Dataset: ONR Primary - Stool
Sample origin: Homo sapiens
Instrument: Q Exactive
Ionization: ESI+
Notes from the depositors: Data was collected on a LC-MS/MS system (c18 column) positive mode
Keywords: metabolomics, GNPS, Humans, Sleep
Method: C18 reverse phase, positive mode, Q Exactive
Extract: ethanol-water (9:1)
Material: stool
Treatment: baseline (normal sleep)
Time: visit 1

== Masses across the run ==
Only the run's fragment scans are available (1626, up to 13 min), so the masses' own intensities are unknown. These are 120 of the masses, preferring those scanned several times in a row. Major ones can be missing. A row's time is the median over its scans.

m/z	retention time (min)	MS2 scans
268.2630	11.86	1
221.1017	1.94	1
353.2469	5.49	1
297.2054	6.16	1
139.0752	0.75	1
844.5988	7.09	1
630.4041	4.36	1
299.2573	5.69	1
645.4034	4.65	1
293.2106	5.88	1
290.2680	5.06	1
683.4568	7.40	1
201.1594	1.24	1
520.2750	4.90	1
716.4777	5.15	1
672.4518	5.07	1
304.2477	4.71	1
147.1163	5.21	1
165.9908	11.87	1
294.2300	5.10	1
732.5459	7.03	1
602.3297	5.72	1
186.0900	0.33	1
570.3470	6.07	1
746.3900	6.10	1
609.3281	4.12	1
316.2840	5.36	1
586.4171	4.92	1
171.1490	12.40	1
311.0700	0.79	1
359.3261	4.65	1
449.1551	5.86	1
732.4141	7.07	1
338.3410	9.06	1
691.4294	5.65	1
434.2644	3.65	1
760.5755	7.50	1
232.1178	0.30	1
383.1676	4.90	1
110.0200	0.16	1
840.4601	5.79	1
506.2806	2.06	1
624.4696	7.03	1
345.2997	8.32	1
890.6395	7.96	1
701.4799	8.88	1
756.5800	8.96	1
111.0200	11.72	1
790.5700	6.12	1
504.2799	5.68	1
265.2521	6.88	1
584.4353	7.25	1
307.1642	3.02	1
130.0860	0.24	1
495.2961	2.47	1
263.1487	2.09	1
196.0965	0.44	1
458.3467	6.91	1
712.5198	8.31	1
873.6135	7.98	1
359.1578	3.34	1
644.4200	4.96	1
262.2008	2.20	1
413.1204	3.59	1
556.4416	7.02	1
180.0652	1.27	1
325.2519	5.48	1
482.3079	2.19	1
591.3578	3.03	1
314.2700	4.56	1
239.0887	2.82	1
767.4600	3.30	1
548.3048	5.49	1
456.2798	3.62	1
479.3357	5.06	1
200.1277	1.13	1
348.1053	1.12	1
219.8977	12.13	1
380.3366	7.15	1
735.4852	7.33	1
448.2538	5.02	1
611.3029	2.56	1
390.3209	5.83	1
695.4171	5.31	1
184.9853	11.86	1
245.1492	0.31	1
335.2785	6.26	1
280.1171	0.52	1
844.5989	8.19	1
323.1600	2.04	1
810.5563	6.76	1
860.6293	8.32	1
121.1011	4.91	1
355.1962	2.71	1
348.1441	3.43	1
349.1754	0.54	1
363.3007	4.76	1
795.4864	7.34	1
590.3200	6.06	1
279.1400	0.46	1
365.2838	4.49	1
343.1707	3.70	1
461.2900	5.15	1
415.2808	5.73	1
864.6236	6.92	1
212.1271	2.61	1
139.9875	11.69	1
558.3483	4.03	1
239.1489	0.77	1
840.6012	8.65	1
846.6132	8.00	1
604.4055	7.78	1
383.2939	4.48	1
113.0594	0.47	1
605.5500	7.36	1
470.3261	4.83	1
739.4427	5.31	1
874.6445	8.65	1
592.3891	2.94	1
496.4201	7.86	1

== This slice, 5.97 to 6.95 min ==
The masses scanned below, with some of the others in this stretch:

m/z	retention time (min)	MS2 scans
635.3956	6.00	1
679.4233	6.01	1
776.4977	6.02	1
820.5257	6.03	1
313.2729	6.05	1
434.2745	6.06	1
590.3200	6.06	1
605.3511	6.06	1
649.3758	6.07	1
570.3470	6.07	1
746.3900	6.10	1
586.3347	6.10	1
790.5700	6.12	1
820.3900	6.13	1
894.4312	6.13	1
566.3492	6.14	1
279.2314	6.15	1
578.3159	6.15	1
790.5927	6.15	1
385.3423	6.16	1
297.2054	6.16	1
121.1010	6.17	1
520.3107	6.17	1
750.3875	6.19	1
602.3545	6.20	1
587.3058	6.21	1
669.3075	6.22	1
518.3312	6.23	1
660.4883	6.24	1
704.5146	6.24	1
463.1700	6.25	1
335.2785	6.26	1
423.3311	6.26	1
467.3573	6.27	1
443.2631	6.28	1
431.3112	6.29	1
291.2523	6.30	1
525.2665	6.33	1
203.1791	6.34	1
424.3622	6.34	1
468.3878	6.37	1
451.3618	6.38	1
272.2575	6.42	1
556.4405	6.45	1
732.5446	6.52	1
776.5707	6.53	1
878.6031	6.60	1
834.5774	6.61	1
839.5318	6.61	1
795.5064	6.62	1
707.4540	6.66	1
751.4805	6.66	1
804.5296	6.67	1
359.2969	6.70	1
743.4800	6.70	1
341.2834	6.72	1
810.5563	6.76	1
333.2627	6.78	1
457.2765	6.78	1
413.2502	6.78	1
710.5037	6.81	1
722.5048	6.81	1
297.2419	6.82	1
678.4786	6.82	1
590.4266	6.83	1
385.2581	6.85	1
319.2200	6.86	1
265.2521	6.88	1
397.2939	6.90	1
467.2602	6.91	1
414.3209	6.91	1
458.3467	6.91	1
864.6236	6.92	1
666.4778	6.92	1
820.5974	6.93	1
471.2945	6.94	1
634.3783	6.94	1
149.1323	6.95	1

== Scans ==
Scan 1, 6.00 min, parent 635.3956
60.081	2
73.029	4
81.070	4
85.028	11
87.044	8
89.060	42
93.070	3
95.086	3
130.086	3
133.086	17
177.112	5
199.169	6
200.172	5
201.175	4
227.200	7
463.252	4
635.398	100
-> Fragments with one fitting formula: 130.086 C6H12NO2+, 95.086 C7H11+, 93.070 C7H9+, 89.060 C4H9O2+, 87.044 C4H7O2+, 85.028 C4H5O2+, 81.070 C6H9+, 73.029 C3H5O2+, 60.081 C3H10N+. No confident formula. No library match.

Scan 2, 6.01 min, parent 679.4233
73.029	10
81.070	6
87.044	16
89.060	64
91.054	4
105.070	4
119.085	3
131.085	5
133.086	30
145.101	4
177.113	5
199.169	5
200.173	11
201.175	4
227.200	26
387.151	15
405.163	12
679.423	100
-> Tentatively CCCCCCCCCC(=O)OCCOCCOCCOCCOCCOCCOCCOCCOCCOCCOCCO (C32H64O13, [M+Na]+). Another ion of the same compound would help confirm this.
Peaks: 679.423 = precursor; 227.200 = C14H27O2+; 199.169 = C12H23O2+; 177.113 = C8H17O4+; 145.101 = C11H13+; 131.085 = C10H11+; 119.085 = C9H11+; 105.070 = C8H9+; 91.054 = C7H7+; 89.060 = C4H9O2+; 87.044 = C4H7O2+; 81.070 = C6H9+; 73.029 = C3H5O2+

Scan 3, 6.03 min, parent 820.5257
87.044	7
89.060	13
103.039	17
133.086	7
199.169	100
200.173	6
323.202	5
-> Fragments with one fitting formula: 103.039 C4H7O3+, 89.060 C4H9O2+, 87.044 C4H7O2+. No confident formula. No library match.

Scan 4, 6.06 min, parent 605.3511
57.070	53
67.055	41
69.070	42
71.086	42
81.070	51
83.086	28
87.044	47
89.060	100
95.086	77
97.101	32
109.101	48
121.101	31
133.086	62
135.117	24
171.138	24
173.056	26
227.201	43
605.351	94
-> Fragments with one fitting formula: 173.056 C6H9N2O4+, 171.138 C10H19O2+, 135.117 C10H15+, 121.101 C9H13+, 109.101 C8H13+, 97.101 C7H13+, 95.086 C7H11+, 89.060 C4H9O2+, 87.044 C4H7O2+, 83.086 C6H11+, 81.070 C6H9+, 71.086 C5H11+, 69.070 C5H9+, 67.055 C5H7+, 57.070 C4H9+. Formula candidates: C30H53O12+ 0.42; C26H49N6O10+ 0.08. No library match.

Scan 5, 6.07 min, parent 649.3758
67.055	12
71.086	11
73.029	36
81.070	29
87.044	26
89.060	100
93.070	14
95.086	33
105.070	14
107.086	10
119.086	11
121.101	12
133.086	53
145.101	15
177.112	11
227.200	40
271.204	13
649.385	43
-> Fragments with one fitting formula: 145.101 C11H13+, 121.101 C9H13+, 119.086 C9H11+, 107.086 C8H11+, 105.070 C8H9+, 95.086 C7H11+, 93.070 C7H9+, 89.060 C4H9O2+, 87.044 C4H7O2+, 81.070 C6H9+, 73.029 C3H5O2+, 71.086 C5H11+, 67.055 C5H7+. Formula candidates: C36H57O8S+ 0.16; C30H58NaO13+ 0.13. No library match.

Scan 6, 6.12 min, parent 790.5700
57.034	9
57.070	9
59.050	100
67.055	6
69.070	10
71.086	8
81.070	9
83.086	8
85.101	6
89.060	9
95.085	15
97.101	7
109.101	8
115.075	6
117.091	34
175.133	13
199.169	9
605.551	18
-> Fragments with one fitting formula: 117.091 C6H13O2+, 115.075 C6H11O2+, 109.101 C8H13+, 97.101 C7H13+, 95.085 C7H11+, 89.060 C4H9O2+, 85.101 C6H13+, 83.086 C6H11+, 81.070 C6H9+, 71.086 C5H11+, 69.070 C5H9+, 67.055 C5H7+, 59.050 C3H7O+, 57.070 C4H9+, 57.034 C3H5O+. No confident formula. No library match.

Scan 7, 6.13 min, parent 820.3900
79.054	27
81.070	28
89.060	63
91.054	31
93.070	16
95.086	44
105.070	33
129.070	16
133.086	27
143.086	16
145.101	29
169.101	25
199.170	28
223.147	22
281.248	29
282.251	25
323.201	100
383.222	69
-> Fragments with one fitting formula: 169.101 C13H13+, 145.101 C11H13+, 143.086 C11H11+, 129.070 C10H9+, 105.070 C8H9+, 95.086 C7H11+, 93.070 C7H9+, 91.054 C7H7+, 89.060 C4H9O2+, 81.070 C6H9+, 79.054 C6H7+. No confident formula. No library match.

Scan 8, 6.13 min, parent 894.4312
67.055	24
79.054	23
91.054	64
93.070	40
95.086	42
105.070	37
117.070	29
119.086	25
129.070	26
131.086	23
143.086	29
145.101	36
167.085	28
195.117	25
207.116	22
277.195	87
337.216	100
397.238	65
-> Fragments with one fitting formula: 145.101 C11H13+, 143.086 C11H11+, 131.086 C10H11+, 129.070 C10H9+, 119.086 C9H11+, 117.070 C9H9+, 105.070 C8H9+, 95.086 C7H11+, 93.070 C7H9+, 91.054 C7H7+, 79.054 C6H7+, 67.055 C5H7+. No confident formula. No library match.

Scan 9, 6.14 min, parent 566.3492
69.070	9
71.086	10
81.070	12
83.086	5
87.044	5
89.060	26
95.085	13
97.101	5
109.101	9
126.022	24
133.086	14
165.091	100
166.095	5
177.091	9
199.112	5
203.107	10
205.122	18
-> Fragments with one fitting formula: 165.091 C10H13O2+, 109.101 C8H13+, 95.085 C7H11+, 89.060 C4H9O2+, 87.044 C4H7O2+, 81.070 C6H9+, 71.086 C5H11+, 69.070 C5H9+. No confident formula. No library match.

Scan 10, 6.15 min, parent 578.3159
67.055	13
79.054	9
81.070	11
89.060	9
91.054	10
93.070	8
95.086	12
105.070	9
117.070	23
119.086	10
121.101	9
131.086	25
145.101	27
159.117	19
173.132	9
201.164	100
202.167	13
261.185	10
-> Likely formula C27H44O12 ([M+NH4]+, ion C27H48NO12+).
Peaks: 261.185 = C17H25O2+; 201.164 = C15H21+; 173.132 = C13H17+; 159.117 = C12H15+; 145.101 = C11H13+; 131.086 = C10H11+; 121.101 = C9H13+; 119.086 = C9H11+; 117.070 = C9H9+; 105.070 = C8H9+; 95.086 = C7H11+; 93.070 = C7H9+; 91.054 = C7H7+; 89.060 = C4H9O2+; 81.070 = C6H9+; 79.054 = C6H7+; 67.055 = C5H7+

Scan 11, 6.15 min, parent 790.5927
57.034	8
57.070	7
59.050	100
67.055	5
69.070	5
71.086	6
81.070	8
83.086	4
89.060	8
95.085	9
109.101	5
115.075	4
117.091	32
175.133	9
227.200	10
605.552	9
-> Fragments with one fitting formula: 117.091 C6H13O2+, 95.085 C7H11+, 89.060 C4H9O2+, 81.070 C6H9+, 71.086 C5H11+, 59.050 C3H7O+, 57.070 C4H9+, 57.034 C3H5O+. No confident formula. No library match.

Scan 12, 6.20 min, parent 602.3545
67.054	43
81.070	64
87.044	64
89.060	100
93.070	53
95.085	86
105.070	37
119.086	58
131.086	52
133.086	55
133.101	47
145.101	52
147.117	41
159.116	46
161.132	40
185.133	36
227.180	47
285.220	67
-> Fragments with one fitting formula: 161.132 C12H17+, 159.116 C12H15+, 147.117 C11H15+, 145.101 C11H13+, 131.086 C10H11+, 119.086 C9H11+, 105.070 C8H9+, 95.085 C7H11+, 93.070 C7H9+, 89.060 C4H9O2+, 87.044 C4H7O2+, 81.070 C6H9+, 67.054 C5H7+. Formula candidates: C30H52NO11+ 0.11. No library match.

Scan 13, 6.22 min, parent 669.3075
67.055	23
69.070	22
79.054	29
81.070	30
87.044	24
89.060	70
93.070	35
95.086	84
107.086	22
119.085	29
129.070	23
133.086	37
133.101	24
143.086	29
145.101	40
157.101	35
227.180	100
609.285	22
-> Losses from the precursor: C2H4O2 to 609.285. Fragments with one fitting formula: 157.101 C12H13+, 145.101 C11H13+, 143.086 C11H11+, 129.070 C10H9+, 119.085 C9H11+, 107.086 C8H11+, 95.086 C7H11+, 93.070 C7H9+, 89.060 C4H9O2+, 87.044 C4H7O2+, 81.070 C6H9+, 79.054 C6H7+, 69.070 C5H9+, 67.055 C5H7+. Formula candidates: C28H49N2O16+ 0.18. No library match.

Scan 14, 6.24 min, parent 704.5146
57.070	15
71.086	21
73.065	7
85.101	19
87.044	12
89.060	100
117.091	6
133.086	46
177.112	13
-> Tentatively CCCCCCCCCCOCCOCCOCCOCCOCCOCCOCCOCCOCCOCCOCCOCCO or a related isomer (C34H70O13, [M+NH4]+). Likely class: Organooxygen compounds.
Peaks: 177.112 = C8H17O4+; 117.091 = C6H13O2+; 89.060 = C4H9O2+; 87.044 = C4H7O2+; 85.101 = C6H13+; 73.065 = C4H9O+; 71.086 = C5H11+; 57.070 = C4H9+

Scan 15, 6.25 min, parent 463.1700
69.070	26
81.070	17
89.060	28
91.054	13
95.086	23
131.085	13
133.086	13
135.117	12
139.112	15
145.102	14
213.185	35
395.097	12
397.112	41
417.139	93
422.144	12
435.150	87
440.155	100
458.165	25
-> Fragments with one fitting formula: 145.102 C11H13+, 139.112 C9H15O+, 135.117 C10H15+, 131.085 C10H11+, 95.086 C7H11+, 91.054 C7H7+, 89.060 C4H9O2+, 81.070 C6H9+, 69.070 C5H9+. No confident formula. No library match.

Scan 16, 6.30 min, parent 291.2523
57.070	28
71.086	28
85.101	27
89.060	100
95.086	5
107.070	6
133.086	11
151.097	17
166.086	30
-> Tentatively 2-[2-(2-decoxyethoxy)ethoxy]ethanol, CCCCCCCCCCOCCOCCOCCO or a related isomer (C16H34O4, [M+H]+).
Peaks: 151.097 = C6H15O4+; 107.070 = C4H11O3+; 95.086 = C7H11+; 85.101 = C6H13+; 71.086 = C5H11+; 57.070 = C4H9+

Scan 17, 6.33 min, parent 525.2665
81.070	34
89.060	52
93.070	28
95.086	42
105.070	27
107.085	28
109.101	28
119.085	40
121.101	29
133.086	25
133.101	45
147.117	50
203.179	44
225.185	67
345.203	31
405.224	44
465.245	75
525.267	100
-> Losses from the precursor: C2H4O2 to 465.245, C6H12O6 to 345.203. Fragments with one fitting formula: 147.117 C11H15+, 121.101 C9H13+, 119.085 C9H11+, 109.101 C8H13+, 107.085 C8H11+, 105.070 C8H9+, 95.086 C7H11+, 93.070 C7H9+, 89.060 C4H9O2+, 81.070 C6H9+. Formula candidates: C25H42NaO10+ 0.14. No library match.

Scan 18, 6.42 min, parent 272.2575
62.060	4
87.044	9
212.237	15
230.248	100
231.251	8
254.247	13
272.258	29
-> Tentatively N-dodecyl-N-(2-hydroxyethyl)acetamide, CCCCCCCCCCCCN(CCO)C(C)=O or a related isomer (C16H33NO2, [M+H]+). Likely class: Carboxylic acids and derivatives.
Peaks: 272.258 = precursor; 254.247 = C16H32NO+ loss of H2O; 230.248 = C14H32NO+ loss of C2H2O; 212.237 = C14H30N+ loss of C2H4O2; 87.044 = C4H7O2+; 62.060 = C2H8NO+

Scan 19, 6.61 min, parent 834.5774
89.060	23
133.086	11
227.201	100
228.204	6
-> [M+NH4]+ of C40H80O16; probably CCCCCCCCCCCC(=O)OCCOCCOCCOCCOCCOCCOCCOCCOCCOCCOCCOCCOCCOCCO or a near isomer.
Peaks: 227.201 = C14H27O2+; 89.060 = C4H9O2+

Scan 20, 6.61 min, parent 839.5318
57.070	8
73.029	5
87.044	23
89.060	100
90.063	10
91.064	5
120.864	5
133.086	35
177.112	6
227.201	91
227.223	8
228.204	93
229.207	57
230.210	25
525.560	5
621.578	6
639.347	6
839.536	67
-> Comes out with scan 19, and together they fit one molecule, C40H80O16, as [M+NH4]+ there and [M+Na]+ here. Tentatively CCCCCCCCCCCC(=O)OCCOCCOCCOCCOCCOCCOCCOCCOCCOCCOCCOCCOCCOCCO or a related isomer (C40H80O16, [M+Na]+).
Peaks: 839.536 = precursor; 525.560 = C35H73O2+; 227.201 = C14H27O2+; 177.112 = C8H17O4+; 89.060 = C4H9O2+; 87.044 = C4H7O2+; 73.029 = C3H5O2+; 57.070 = C4H9+

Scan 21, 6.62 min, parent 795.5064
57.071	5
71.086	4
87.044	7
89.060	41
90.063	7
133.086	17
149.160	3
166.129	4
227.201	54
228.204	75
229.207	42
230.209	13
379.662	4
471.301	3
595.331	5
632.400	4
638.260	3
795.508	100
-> Ion formula C38H76NaO15+; adduct and structure open. Another ion of the same compound would help confirm this.

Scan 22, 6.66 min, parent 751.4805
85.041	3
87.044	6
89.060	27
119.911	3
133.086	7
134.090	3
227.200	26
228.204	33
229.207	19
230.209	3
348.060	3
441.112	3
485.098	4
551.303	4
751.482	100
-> Ion formula C36H72NaO14+; adduct and structure open. Likely class: Fatty Acyls. Another ion of the same compound would help confirm this.
Peaks: 751.482 = precursor; 551.303 = C24H48NaO12+; 227.200 = C14H27O2+; 89.060 = C4H9O2+; 87.044 = C4H7O2+

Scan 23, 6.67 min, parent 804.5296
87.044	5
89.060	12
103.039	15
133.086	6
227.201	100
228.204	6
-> Tentatively CCCCCCCCCCCC(=O)OCCOCCOCCOCCOCCOCCOCCOCCOCCOCCOCCOCCOCC(=O)O or a related isomer (C38H74O16, [M+NH4]+).
Peaks: 227.201 = C14H27O2+; 103.039 = C4H7O3+; 89.060 = C4H9O2+; 87.044 = C4H7O2+

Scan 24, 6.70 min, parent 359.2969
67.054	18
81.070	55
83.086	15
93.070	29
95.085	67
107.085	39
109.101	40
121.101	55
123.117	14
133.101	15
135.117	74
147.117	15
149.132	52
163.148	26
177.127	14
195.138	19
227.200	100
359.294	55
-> Fragments with one fitting formula: 149.132 C11H17+, 147.117 C11H15+, 135.117 C10H15+, 123.117 C9H15+, 121.101 C9H13+, 109.101 C8H13+, 107.085 C8H11+, 95.085 C7H11+, 93.070 C7H9+, 83.086 C6H11+, 81.070 C6H9+, 67.054 C5H7+. Formula candidates: C21H43O2S+ 0.35. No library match.

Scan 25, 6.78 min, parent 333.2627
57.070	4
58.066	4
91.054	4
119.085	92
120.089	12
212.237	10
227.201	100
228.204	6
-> Tentatively 2-[2-(2-hydroxyethoxy)ethoxy]ethyl dodecanoate, CCCCCCCCCCCC(=O)OCCOCCOCCO or a related isomer (C18H36O5, [M+H]+). Likely class: Fatty Acyls.
Peaks: 227.201 = C14H27O2+; 119.085 = C9H11+; 91.054 = C7H7+; 57.070 = C4H9+

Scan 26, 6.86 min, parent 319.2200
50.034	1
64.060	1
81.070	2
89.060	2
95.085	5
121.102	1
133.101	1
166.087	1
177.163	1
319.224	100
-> Fragments with one fitting formula: 95.085 C7H11+, 89.060 C4H9O2+, 81.070 C6H9+. No confident formula. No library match.

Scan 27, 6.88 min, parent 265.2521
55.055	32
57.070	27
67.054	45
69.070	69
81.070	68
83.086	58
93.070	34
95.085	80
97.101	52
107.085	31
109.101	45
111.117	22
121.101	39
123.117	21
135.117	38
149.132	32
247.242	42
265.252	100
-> FA 18:1, C18H34O2, [M+H-H2O]+ (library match). Double-bond position and branching are not determined.
Peaks: 265.252 = precursor; 247.242 = C18H31+ loss of H2O; 149.132 = C11H17+; 135.117 = C10H15+; 123.117 = C9H15+; 121.101 = C9H13+; 111.117 = C8H15+; 109.101 = C8H13+; 107.085 = C8H11+; 97.101 = C7H13+; 95.085 = C7H11+; 93.070 = C7H9+; 83.086 = C6H11+; 81.070 = C6H9+; 69.070 = C5H9+; 67.054 = C5H7+; 57.070 = C4H9+; 55.055 = C4H7+

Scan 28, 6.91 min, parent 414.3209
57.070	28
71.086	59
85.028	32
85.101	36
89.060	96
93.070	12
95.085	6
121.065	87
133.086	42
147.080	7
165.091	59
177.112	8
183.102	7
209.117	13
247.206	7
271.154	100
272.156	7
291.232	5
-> Tentatively nonoxynol 4, CCCCCCCCCc1ccc(OCCOCCOCCOCCO)cc1 or a related isomer (C23H40O5, [M+NH4]+).
Peaks: 271.154 = C14H23O5+; 209.117 = C12H17O3+; 183.102 = C10H15O3+; 165.091 = C10H13O2+; 147.080 = C10H11O+; 121.065 = C8H9O+; 95.085 = C7H11+; 93.070 = C7H9+; 85.101 = C6H13+; 85.028 = C4H5O2+; 71.086 = C5H11+; 57.070 = C4H9+

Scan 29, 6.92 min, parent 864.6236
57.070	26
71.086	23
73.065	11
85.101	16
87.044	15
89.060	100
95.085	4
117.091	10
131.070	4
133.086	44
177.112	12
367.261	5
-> Likely formula C42H86O16 ([M+NH4]+, ion C42H90NO16+). Likely class: Organooxygen compounds.
Peaks: 177.112 = C8H17O4+; 131.070 = C6H11O3+; 117.091 = C6H13O2+; 95.085 = C7H11+; 89.060 = C4H9O2+; 87.044 = C4H7O2+; 85.101 = C6H13+; 73.065 = C4H9O+; 71.086 = C5H11+; 57.070 = C4H9+

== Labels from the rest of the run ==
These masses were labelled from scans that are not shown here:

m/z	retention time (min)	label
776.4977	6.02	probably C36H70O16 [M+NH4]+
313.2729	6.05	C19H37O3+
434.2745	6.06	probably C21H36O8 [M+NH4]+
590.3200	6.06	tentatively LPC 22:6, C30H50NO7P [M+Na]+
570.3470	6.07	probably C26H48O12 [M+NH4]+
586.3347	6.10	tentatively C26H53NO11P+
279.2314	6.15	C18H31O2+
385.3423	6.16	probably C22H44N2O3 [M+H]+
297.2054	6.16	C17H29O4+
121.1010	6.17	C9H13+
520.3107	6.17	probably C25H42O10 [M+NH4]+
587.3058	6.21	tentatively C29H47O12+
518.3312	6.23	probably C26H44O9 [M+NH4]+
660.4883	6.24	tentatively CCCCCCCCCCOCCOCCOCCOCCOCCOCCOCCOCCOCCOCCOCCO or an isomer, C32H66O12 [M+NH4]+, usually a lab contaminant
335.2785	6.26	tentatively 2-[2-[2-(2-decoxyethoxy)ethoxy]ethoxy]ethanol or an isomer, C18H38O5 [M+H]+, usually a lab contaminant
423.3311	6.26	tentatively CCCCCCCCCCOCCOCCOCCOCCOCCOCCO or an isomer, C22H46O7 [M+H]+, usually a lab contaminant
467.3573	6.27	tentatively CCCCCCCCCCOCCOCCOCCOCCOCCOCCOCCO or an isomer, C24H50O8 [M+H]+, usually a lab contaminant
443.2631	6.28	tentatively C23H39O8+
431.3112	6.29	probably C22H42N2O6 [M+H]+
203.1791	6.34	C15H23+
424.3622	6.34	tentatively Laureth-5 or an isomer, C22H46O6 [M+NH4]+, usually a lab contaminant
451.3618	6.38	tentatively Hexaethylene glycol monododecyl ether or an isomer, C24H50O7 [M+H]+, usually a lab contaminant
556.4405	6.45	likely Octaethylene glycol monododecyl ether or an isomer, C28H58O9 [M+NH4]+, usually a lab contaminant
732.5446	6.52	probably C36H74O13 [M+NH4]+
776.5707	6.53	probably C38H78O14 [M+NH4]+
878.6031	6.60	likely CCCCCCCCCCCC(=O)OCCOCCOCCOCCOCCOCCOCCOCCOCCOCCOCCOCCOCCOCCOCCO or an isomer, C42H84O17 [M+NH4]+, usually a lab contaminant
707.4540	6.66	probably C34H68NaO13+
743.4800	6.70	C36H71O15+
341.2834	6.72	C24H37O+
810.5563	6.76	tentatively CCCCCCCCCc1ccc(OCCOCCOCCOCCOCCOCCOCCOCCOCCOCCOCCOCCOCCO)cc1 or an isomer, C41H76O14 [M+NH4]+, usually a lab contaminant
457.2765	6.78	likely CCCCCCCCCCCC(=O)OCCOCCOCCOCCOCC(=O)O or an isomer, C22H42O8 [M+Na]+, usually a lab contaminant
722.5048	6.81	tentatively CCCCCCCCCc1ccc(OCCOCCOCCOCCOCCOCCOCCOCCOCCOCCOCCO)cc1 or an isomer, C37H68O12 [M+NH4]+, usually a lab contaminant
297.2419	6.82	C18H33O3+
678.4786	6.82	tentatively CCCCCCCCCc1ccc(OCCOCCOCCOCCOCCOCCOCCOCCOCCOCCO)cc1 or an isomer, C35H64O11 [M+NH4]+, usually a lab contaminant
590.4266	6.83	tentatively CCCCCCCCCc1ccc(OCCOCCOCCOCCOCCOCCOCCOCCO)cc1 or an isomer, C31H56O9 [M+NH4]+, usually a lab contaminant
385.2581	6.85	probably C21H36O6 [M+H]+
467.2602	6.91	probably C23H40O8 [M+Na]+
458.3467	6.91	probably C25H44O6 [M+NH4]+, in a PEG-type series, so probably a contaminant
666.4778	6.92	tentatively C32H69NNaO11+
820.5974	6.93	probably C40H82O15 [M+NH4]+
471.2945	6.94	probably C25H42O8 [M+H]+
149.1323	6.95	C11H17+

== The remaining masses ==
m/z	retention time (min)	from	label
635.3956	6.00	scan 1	unknown
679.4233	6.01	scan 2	tentatively CCCCCCCCCC(=O)OCCOCCOCCOCCOCCOCCOCCOCCOCCOCCOCCO, C32H64O13 [M+Na]+, usually a lab contaminant
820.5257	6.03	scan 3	unknown
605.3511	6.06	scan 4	unknown
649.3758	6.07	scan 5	unknown
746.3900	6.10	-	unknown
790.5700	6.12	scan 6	unknown
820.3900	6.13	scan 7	unknown
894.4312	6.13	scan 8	unknown
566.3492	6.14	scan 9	unknown
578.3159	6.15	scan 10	probably C27H44O12 [M+NH4]+
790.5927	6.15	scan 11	unknown
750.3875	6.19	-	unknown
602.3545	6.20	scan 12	unknown
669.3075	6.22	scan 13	unknown
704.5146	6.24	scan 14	tentatively CCCCCCCCCCOCCOCCOCCOCCOCCOCCOCCOCCOCCOCCOCCOCCO or an isomer, C34H70O13 [M+NH4]+, usually a lab contaminant
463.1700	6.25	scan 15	unknown
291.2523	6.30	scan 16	tentatively 2-[2-(2-decoxyethoxy)ethoxy]ethanol or an isomer, C16H34O4 [M+H]+, usually a lab contaminant
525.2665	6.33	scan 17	unknown
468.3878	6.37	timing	probably [M+NH4]+ of the molecule that gives 451.3618 (tentatively Hexaethylene glycol monododecyl ether or an isomer), usually a lab contaminant
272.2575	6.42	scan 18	tentatively N-dodecyl-N-(2-hydroxyethyl)acetamide or an isomer, C16H33NO2 [M+H]+, usually a lab contaminant
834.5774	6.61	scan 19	likely CCCCCCCCCCCC(=O)OCCOCCOCCOCCOCCOCCOCCOCCOCCOCCOCCOCCOCCOCCO or an isomer, C40H80O16 [M+NH4]+, usually a lab contaminant
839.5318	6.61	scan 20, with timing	probably [M+Na]+ of the molecule that gives 834.5774 (C40H80O16), usually a lab contaminant
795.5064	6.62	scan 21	probably C38H76NaO15+
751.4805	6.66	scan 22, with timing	probably C36H72NaO14+, though it may just be [M+H-2H2O]+ of the molecule that gives 804.5296 (C38H74O16), usually a lab contaminant
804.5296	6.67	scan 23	tentatively CCCCCCCCCCCC(=O)OCCOCCOCCOCCOCCOCCOCCOCCOCCOCCOCCOCCOCC(=O)O or an isomer, C38H74O16 [M+NH4]+, usually a lab contaminant
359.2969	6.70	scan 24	unknown
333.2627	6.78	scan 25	tentatively 2-[2-(2-hydroxyethoxy)ethoxy]ethyl dodecanoate or an isomer, C18H36O5 [M+H]+, usually a lab contaminant
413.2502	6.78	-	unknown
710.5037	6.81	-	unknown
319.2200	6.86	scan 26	unknown
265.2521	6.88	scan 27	putatively FA 18:1, C18H34O2 [M+H-H2O]+
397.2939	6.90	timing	probably [M+H]+ of the molecule that gives 414.3209 (tentatively nonoxynol 4 or an isomer), usually a lab contaminant
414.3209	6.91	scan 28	tentatively nonoxynol 4 or an isomer, C23H40O5 [M+NH4]+, usually a lab contaminant
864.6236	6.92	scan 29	probably C42H86O16 [M+NH4]+
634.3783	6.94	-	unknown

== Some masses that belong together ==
- At 6.38 min, 2 masses probably come from one molecule, tentatively Hexaethylene glycol monododecyl ether or an isomer (C24H50O7), usually a lab contaminant: 451.3618 [M+H]+ and 468.3878 [M+NH4]+.
- At 6.61 min, 2 masses probably come from one molecule, likely CCCCCCCCCCCC(=O)OCCOCCOCCOCCOCCOCCOCCOCCOCCOCCOCCOCCOCCOCCO or an isomer (C40H80O16), usually a lab contaminant: 834.5774 [M+NH4]+ and 839.5318 [M+Na]+.
- At 6.91 min, 2 masses probably come from one molecule, tentatively nonoxynol 4 or an isomer (C23H40O5), usually a lab contaminant: 414.3209 [M+NH4]+ and 397.2939 [M+H]+.